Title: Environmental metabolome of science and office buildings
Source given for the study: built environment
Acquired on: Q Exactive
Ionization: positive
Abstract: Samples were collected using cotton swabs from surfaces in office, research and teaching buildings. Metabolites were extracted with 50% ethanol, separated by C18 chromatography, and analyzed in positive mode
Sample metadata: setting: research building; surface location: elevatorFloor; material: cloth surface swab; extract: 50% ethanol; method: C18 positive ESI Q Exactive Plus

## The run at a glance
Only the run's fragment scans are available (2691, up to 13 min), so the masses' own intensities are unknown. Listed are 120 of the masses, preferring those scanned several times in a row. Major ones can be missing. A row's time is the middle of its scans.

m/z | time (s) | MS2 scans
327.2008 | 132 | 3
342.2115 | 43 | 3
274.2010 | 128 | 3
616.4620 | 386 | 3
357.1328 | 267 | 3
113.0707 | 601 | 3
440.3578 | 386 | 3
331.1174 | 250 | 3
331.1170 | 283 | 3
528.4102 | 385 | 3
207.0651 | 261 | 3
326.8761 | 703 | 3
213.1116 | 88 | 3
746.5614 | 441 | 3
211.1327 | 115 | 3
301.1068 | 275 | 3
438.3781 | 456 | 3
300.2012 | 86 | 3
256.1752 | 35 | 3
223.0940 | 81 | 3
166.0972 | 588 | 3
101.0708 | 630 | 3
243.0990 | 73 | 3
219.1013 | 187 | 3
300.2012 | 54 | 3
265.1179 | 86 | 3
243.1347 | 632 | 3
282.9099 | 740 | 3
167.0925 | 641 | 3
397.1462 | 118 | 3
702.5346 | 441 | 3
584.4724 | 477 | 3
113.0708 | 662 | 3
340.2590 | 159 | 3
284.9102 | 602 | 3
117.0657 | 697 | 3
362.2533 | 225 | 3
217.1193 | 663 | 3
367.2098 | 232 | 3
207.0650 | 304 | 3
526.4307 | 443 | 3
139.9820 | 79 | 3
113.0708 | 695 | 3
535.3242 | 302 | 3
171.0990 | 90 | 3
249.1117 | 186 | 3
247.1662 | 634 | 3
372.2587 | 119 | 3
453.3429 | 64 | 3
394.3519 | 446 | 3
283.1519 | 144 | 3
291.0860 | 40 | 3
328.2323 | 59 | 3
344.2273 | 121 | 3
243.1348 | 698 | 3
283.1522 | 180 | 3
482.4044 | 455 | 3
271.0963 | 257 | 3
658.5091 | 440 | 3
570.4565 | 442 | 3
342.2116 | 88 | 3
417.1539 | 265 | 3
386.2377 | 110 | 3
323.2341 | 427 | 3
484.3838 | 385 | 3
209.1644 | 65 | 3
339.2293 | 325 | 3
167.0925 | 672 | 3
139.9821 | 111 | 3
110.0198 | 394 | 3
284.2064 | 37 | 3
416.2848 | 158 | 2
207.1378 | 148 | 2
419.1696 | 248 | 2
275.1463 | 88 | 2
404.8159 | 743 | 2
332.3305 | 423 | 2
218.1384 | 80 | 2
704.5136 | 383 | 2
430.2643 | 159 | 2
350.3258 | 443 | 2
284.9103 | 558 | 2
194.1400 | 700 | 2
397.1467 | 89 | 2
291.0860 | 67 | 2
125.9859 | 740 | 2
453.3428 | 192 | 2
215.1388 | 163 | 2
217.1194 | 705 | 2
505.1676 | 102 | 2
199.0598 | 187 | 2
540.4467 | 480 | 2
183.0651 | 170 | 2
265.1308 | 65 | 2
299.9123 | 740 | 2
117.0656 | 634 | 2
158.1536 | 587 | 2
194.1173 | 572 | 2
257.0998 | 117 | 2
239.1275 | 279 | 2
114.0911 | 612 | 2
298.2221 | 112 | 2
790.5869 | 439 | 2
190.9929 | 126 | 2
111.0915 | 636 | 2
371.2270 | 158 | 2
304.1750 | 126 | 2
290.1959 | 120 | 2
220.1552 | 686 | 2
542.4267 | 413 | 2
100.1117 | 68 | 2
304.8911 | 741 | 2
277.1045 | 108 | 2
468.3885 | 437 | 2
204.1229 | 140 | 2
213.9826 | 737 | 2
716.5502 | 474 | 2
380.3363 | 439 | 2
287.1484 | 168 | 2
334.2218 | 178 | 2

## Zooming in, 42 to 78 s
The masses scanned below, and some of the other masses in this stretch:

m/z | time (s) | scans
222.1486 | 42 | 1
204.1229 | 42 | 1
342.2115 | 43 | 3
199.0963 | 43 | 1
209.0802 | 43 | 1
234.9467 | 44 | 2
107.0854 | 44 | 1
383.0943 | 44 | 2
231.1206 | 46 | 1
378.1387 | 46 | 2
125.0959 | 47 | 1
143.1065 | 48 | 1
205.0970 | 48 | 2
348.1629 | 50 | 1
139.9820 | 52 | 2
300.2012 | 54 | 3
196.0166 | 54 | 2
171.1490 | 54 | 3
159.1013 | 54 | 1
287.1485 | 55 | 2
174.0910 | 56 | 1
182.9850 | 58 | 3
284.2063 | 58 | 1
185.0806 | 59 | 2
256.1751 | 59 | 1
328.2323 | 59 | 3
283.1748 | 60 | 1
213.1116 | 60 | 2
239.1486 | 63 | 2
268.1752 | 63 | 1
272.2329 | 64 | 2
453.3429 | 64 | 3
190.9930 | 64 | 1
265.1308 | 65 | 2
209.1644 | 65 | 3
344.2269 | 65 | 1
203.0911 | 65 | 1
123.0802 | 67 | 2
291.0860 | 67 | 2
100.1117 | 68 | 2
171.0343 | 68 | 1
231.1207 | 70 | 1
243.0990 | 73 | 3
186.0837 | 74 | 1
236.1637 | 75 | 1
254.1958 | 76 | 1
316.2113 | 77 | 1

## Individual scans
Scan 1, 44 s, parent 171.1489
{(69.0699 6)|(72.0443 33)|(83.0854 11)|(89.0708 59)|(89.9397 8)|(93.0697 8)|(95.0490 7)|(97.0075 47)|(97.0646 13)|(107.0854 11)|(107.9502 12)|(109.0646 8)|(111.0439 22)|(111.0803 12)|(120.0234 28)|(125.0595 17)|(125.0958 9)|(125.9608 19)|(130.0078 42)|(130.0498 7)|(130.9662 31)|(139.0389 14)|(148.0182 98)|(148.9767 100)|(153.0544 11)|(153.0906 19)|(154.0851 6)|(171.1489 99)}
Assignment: Ion formula C9H19N2O+; adduct and structure open. This scan alone may not settle the call. Much of the strong signal is not assigned to this ion.

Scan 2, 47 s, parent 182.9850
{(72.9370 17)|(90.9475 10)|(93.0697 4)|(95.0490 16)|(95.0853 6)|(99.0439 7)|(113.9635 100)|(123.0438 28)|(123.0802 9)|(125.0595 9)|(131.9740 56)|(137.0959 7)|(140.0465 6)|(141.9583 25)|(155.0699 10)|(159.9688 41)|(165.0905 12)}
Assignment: Likely iron adduct ion: FeC5H7N2O2+. Estimated probability 0.88.

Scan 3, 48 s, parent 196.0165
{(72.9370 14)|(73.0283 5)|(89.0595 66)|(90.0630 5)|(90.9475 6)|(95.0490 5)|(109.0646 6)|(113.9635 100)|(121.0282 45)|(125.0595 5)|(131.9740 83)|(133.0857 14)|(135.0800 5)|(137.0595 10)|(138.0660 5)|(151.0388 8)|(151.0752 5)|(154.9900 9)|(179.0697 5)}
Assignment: Likely iron adduct ion: FeC6H10N3O+. Estimated probability 0.73.

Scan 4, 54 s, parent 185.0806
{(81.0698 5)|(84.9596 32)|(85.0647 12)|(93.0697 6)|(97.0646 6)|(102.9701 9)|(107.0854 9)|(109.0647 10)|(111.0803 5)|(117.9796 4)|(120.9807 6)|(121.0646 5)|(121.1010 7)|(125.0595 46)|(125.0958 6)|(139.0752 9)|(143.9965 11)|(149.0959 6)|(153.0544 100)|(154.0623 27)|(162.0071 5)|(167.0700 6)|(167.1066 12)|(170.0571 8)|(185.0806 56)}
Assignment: Likely formula C9H12O4 ([M+H]+, ion C9H13O4+). Estimated probability 0.90.
Assigned peaks:
81.0698 = C6H9+ (loss of C3H4O4)
85.0647 = C5H9O+ (loss of C4H4O3)
93.0697 = C7H9+ (loss of C2H4O4)
97.0646 = C6H9O+ (loss of C3H4O3)
107.0854 = C8H11+ (loss of CH2O4)
109.0647 = C7H9O+ (loss of C2H4O3)
111.0803 = C7H11O+ (loss of C2H2O3)
121.0646 = C8H9O+ (loss of CH2O2 + H2O)
125.0595 = C7H9O2+ (loss of C2H4O2)
139.0752 = C8H11O2+ (loss of CH2O2)
153.0544 = C8H9O3+ (loss of CH4O)
154.0623 = C8H10O3+•
167.0700 = C9H11O3+ (loss of H2O)
185.0806 = C9H13O4+ precursor
Possible structures for C9H12O4 [M+H]+ (probability):
3,4,5-Trimethoxyphenol, COc1cc(O)cc(OC)c1OC: 0.12
2,4,5-trimethoxyphenol, COc1cc(OC)c(OC)cc1O: 0.06
COC(=O)C1=C(O)C(C)C=C(O)C1: 0.04
methyl 2,5,5-trimethyl-4-oxofuran-3-carboxylate, COC(=O)C1=C(C)OC(C)(C)C1=O: 0.04
other: 0.74

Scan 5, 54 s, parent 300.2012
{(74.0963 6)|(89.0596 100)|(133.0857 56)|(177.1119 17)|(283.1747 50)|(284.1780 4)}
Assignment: C12H26O7, seen as [M+NH4]+; assigned to Hexaethylene glycol, OCCOCCOCCOCCOCCOCCO. Estimated probability 0.94.
Assigned peaks:
89.0596 = C4H9O2+ from *CCOCCO
133.0857 = C6H13O3+ from *CCOCCOCCO
283.1747 = C12H27O7+ (loss of NH3)
Possible structures for C12H26O7 [M+NH4]+ (probability):
Hexaethylene glycol, OCCOCCOCCOCCOCCOCCO: 0.94
other: 0.06

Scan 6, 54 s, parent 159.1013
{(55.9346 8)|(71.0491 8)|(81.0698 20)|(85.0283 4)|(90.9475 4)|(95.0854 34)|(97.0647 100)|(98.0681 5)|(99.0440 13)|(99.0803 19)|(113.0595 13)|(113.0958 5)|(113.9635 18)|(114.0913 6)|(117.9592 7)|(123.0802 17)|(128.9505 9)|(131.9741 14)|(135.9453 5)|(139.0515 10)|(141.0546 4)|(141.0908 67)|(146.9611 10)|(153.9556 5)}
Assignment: Likely formula C8H14O3 ([M+H]+, ion C8H15O3+). Estimated probability 0.91.
Assigned peaks:
71.0491 = C4H7O+ (loss of C4H8O2)
81.0698 = C6H9+ (loss of C2H6O3)
85.0283 = C4H5O2+ (loss of C4H10O)
95.0854 = C7H11+ (loss of CH2O2 + H2O)
97.0647 = C6H9O+ (loss of C2H6O2)
99.0440 = C5H7O2+ (loss of C3H8O)
99.0803 = C6H11O+ (loss of C2H4O2)
113.0595 = C6H9O2+ (loss of C2H6O)
113.0958 = C7H13O+ (loss of CH2O2)
123.0802 = C8H11O+ (loss of 2 H2O)
141.0908 = C8H13O2+ (loss of H2O)

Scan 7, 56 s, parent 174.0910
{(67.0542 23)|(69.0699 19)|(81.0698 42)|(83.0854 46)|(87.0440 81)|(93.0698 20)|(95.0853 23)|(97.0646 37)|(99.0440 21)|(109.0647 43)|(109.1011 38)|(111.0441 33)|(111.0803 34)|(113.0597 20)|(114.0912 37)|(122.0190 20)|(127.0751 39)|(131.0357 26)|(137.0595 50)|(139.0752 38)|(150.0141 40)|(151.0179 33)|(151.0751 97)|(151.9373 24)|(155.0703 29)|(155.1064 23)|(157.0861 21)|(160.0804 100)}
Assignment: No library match. No confident formula. Fragments with one fitting formula: 109.1011 C8H13+, 95.0853 C7H11+, 93.0698 C7H9+, 81.0698 C6H9+, 67.0542 C5H7+.

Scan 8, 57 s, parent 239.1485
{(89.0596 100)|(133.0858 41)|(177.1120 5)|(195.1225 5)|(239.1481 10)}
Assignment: Ion formula C10H23O6+; adduct and structure open. Possibly formed in the source. Estimated probability 1.00.
Assigned peaks:
89.0596 = C4H9O2+ (loss of C6H14O4)
133.0858 = C6H13O3+ (loss of C4H10O3)
177.1120 = C8H17O4+ (loss of C2H6O2)
195.1225 = C8H19O5+ (loss of C2H4O)
239.1481 = C10H23O6+ precursor

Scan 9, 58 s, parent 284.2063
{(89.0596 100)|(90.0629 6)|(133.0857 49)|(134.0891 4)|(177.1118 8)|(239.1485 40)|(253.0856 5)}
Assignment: Tentatively 3,6,9,12,15-Pentaoxaheptadecan-1-ol, CCOCCOCCOCCOCCOCCO (C12H26O6, [M+NH4]+). Estimated probability 0.55. Class: Organooxygen compounds.
Assigned peaks:
89.0596 = C4H9O2+
133.0857 = C6H13O3+
239.1485 = C10H23O6+ (loss of C2H7N)
Possible structures for C12H26O6 [M+NH4]+ (probability):
3,6,9,12,15-Pentaoxaheptadecan-1-ol, CCOCCOCCOCCOCCOCCO: 0.55
other: 0.45

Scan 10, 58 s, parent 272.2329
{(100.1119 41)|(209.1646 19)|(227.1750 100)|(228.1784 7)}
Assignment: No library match. Tentative formulas, best first: C14H30N3O2+, score 0.77. The first would be C14H29N3O2 as [M+H]+. If C14H30N3O2+: peaks explained: 227.1750 C12H23N2O2+, 209.1646 C12H21N2O+, 100.1119 C6H14N+. Neutral losses: C2H7N to 227.1750.

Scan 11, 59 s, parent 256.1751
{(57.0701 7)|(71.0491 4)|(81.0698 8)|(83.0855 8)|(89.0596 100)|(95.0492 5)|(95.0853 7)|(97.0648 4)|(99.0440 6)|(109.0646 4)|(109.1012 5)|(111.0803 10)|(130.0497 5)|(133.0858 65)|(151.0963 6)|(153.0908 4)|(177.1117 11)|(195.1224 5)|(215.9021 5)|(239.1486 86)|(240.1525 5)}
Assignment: Tentatively pentaethylene glycol, OCCOCCOCCOCCOCCO (C10H22O6, [M+NH4]+). Estimated probability 0.63.
Assigned peaks:
57.0701 = C4H9+
71.0491 = C4H7O+
81.0698 = C6H9+
83.0855 = C6H11+
89.0596 = C4H9O2+
95.0492 = C6H7O+
95.0853 = C7H11+
97.0648 = C6H9O+
99.0440 = C5H7O2+
109.0646 = C7H9O+
109.1012 = C8H13+
111.0803 = C7H11O+
133.0858 = C6H13O3+
151.0963 = C6H15O4+ (loss of C4H11NO2)
153.0908 = C9H13O2+
177.1117 = C8H17O4+
195.1224 = C8H19O5+ (loss of C2H7NO)
239.1486 = C10H23O6+ (loss of NH3)
Possible structures for C10H22O6 [M+NH4]+ (probability):
pentaethylene glycol, OCCOCCOCCOCCOCCO: 0.63
other: 0.37

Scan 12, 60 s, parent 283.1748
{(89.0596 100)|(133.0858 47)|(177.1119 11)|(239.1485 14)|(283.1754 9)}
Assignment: [M+H]+, C12H26O7, OCCOCCOCCOCCOCCOCCO, Hexaethylene glycol [level 2] Regioisomers cannot be ruled out by MS2.
Assigned peaks:
89.0596 = C4H9O2+ from *CCOCCO
133.0858 = C6H13O3+ from *CCOCCOCCO
177.1119 = C8H17O4+ from *CCOCCOCCOCCO
239.1485 = C10H23O6+ (loss of C2H4O)
283.1754 = C12H27O7+ precursor

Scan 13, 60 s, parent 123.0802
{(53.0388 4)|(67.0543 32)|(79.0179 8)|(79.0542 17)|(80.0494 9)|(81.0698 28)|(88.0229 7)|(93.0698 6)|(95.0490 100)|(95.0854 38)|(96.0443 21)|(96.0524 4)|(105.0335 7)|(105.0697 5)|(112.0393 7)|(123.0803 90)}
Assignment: Likely formula C8H10O ([M+H]+, ion C8H11O+). Estimated probability 0.85.
Assigned peaks:
53.0388 = C4H5+ (loss of C4H6O)
67.0543 = C5H7+ (loss of C3H4O)
79.0179 = C5H3O+ (loss of C3H8)
79.0542 = C6H7+ (loss of C2H4O)
81.0698 = C6H9+ (loss of C2H2O)
93.0698 = C7H9+ (loss of CH2O)
95.0490 = C6H7O+ (loss of C2H4)
95.0854 = C7H11+ (loss of CO)
105.0697 = C8H9+ (loss of H2O)
123.0803 = C8H11O+ precursor
Possible structures for C8H10O [M+H]+ (probability):
4-Ethylphenol, CCc1ccc(O)cc1: 0.06
2-Phenylethanol, OCCc1ccccc1: 0.03
2-Ethylphenol, CCc1ccccc1O: 0.03
other: 0.88

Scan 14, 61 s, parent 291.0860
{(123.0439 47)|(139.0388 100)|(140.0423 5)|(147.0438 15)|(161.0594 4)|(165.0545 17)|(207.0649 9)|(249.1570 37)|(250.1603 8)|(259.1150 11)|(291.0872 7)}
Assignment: C15H14O6, seen as [M+H]+. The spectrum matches epicatechin, Oc1cc(O)c2c(c1)OC(c1ccc(O)c(O)c1)C(O)C2 (MSI level 2). The spectrum does not separate it from 3`,4,4`,5,7-Pentahydroxyflavan (Oc1cc(O)c2c(c1)OC(c1ccc(O)c(O)c1)CC2O).
Assigned peaks:
123.0439 = C7H7O2+ (loss of C8H8O4)
139.0388 = C7H7O3+ (loss of C8H8O3)
147.0438 = C9H7O2+ (loss of C6H8O4)
161.0594 = C10H9O2+ (loss of C5H6O4)
165.0545 = C9H9O3+ (loss of C6H6O3)
207.0649 = C11H11O4+ (loss of C4H4O2)
291.0872 = C15H15O6+ precursor

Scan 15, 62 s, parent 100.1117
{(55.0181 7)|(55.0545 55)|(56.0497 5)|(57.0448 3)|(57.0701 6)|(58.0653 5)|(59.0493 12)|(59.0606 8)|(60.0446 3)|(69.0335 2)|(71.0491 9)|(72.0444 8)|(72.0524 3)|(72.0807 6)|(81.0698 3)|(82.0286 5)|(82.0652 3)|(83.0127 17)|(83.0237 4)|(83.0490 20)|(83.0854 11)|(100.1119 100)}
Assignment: Likely formula C6H13N ([M+H]+, ion C6H14N+).

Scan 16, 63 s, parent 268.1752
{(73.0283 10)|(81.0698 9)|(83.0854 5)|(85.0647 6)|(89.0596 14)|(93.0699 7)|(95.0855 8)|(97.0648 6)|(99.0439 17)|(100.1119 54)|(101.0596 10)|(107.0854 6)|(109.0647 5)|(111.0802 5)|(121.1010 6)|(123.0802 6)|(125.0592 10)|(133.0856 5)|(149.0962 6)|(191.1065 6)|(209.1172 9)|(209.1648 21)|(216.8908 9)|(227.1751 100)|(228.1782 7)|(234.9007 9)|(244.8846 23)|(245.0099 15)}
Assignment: Ion formula probably C11H26NO6+. Much of the strong signal is not assigned to this ion.

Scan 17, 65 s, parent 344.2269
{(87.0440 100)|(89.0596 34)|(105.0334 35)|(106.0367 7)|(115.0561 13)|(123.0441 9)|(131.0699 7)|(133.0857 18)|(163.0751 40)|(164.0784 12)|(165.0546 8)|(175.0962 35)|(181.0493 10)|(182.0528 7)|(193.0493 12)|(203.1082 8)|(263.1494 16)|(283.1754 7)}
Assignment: Likely heptaethylene glycol, OCCOCCOCCOCCOCCOCCOCCO (C14H30O8, [M+NH4]+). Estimated probability 0.77.
Assigned peaks:
87.0440 = C4H7O2+
89.0596 = C4H9O2+ from *CCOCCO
105.0334 = C7H5O+
123.0441 = C7H7O2+
131.0699 = C6H11O3+
133.0857 = C6H13O3+ from *CCOCCOCCO
163.0751 = C10H11O2+
165.0546 = C9H9O3+
175.0962 = C8H15O4+
263.1494 = C12H23O6+
283.1754 = C12H27O7+ from *OCCOCCOCCOCCOCCOCCO
Possible structures for C14H30O8 [M+NH4]+ (probability):
heptaethylene glycol, OCCOCCOCCOCCOCCOCCOCCO: 0.77
other: 0.23

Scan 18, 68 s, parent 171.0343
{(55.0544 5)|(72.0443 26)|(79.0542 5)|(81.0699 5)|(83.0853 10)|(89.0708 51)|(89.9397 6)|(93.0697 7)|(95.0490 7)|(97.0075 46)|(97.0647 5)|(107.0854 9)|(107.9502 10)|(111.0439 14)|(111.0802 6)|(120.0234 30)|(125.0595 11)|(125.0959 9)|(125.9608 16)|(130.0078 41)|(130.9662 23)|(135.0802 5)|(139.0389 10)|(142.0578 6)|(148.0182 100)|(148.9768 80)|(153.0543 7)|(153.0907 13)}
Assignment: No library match. No confident formula. Fragments with one fitting formula: 125.0595 C7H9O2+, 111.0439 C6H7O2+, 97.0647 C6H9O+, 95.0490 C6H7O+, 93.0697 C7H9+.

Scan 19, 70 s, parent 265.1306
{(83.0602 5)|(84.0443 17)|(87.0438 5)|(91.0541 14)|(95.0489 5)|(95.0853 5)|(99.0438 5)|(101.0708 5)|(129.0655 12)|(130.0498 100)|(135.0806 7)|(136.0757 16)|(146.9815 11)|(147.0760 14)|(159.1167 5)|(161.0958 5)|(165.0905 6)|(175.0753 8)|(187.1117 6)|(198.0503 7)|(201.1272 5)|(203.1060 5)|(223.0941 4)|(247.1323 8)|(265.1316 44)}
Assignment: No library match. No confident formula. Fragments with one fitting formula: 147.0760 C5H11N2O3+, 136.0757 C8H10NO+, 135.0806 C9H11O+, 130.0498 C5H8NO3+, 129.0655 C5H9N2O2+, 99.0438 C5H7O2+, 91.0541 C7H7+, 87.0438 C4H7O2+, 84.0443 C4H6NO+. Commonly read as 136.0757 (tyrosine immonium), 84.0443 (glutamate or glutamine fragment), though other structures fit.

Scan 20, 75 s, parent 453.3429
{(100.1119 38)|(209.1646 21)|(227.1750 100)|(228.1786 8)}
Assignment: Ion formula C24H45N4O4+; adduct and structure open. Estimated probability 0.91.
Assigned peaks:
100.1119 = C6H14N+
209.1646 = C12H21N2O+
227.1750 = C12H23N2O2+

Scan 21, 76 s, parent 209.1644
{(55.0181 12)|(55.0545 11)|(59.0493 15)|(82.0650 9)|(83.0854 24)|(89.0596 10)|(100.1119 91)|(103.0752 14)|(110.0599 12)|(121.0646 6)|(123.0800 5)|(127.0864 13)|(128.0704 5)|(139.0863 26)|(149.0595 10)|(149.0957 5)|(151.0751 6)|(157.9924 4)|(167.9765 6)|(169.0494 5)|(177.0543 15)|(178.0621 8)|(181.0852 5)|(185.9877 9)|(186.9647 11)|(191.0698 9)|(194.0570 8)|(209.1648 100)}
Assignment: Ion formula probably C12H21N2O+. Estimated probability 0.79.
Assigned peaks:
55.0181 = C3H3O+ (loss of C9H18N2)
55.0545 = C4H7+ (loss of C8H14N2O)
59.0493 = C3H7O+ (loss of C9H14N2)
82.0650 = C5H8N+ (loss of C7H13NO)
83.0854 = C6H11+ (loss of C6H10N2O)
100.1119 = C6H14N+ (loss of C6H7NO)
110.0599 = C6H8NO+ (loss of C6H13N)
121.0646 = C8H9O+ (loss of C4H12N2)
123.0800 = C8H11O+ (loss of C4H10N2)
127.0864 = C6H11N2O+ (loss of C6H10)
139.0863 = C7H11N2O+ (loss of C5H10)
149.0957 = C10H13O+ (loss of C2H8N2)
209.1648 = C12H21N2O+ precursor

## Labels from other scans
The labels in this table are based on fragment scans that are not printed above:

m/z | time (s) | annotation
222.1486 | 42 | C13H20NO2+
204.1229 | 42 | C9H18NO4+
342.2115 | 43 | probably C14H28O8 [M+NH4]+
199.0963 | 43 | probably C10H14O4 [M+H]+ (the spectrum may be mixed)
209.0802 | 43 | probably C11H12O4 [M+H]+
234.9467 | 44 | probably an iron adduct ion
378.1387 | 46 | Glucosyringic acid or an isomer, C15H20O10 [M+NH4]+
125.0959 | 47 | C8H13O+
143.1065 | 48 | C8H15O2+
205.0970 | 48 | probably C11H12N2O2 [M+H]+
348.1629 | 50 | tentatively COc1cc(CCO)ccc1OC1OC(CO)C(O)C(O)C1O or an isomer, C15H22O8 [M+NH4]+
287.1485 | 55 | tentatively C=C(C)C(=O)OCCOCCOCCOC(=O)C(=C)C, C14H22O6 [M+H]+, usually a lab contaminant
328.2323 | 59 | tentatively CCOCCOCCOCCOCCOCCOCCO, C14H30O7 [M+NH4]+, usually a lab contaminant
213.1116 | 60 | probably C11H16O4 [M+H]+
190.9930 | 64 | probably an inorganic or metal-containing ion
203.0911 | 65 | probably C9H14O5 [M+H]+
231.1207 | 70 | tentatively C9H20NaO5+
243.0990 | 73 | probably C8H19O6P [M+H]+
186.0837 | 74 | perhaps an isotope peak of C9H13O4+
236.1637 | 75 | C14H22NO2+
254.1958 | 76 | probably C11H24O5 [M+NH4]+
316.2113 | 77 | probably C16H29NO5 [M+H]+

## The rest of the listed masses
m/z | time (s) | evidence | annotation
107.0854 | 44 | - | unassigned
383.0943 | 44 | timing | probably [M+Na]+ of the molecule that gives 378.1387 (Glucosyringic acid or an isomer)
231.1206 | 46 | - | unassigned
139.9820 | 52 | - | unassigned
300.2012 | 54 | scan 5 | Hexaethylene glycol, C12H26O7 [M+NH4]+, usually a lab contaminant
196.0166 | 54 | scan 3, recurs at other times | probably an iron adduct ion (perhaps background, or a peak's tail)
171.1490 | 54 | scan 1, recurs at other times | probably C9H19N2O+ (the spectrum may be mixed) (perhaps background, or a peak's tail)
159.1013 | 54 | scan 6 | probably C8H14O3 [M+H]+
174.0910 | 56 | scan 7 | unassigned
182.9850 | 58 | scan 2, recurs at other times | probably an iron adduct ion (perhaps background, or a peak's tail)
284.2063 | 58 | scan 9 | tentatively 3,6,9,12,15-Pentaoxaheptadecan-1-ol, C12H26O6 [M+NH4]+, usually a lab contaminant
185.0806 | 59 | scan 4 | probably C9H12O4 [M+H]+
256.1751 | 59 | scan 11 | tentatively pentaethylene glycol, C10H22O6 [M+NH4]+, usually a lab contaminant
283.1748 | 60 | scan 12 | putatively Hexaethylene glycol, C12H26O7 [M+H]+, usually a lab contaminant
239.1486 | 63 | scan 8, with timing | probably [M+H]+ of the molecule that gives 256.1751 (tentatively pentaethylene glycol), usually a lab contaminant
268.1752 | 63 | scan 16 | tentatively C11H26NO6+ (the spectrum may be mixed)
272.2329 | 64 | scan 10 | unassigned
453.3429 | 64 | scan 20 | C24H45N4O4+
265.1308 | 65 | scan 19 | unassigned
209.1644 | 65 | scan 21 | tentatively C12H21N2O+
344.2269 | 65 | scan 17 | likely heptaethylene glycol, C14H30O8 [M+NH4]+, usually a lab contaminant
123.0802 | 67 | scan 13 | probably C8H10O [M+H]+
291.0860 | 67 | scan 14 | putatively epicatechin or an isomer, C15H14O6 [M+H]+
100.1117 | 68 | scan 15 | probably C6H13N [M+H]+
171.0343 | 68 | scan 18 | unassigned

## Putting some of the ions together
- At 46 s, 2 masses probably come from one molecule, Glucosyringic acid or an isomer (C15H20O10): 378.1387 [M+NH4]+ and 383.0943 [M+Na]+.
- At 59 s, 2 masses probably come from one molecule, tentatively pentaethylene glycol (C10H22O6), usually a lab contaminant: 256.1751 [M+NH4]+ and 239.1486 [M+H]+.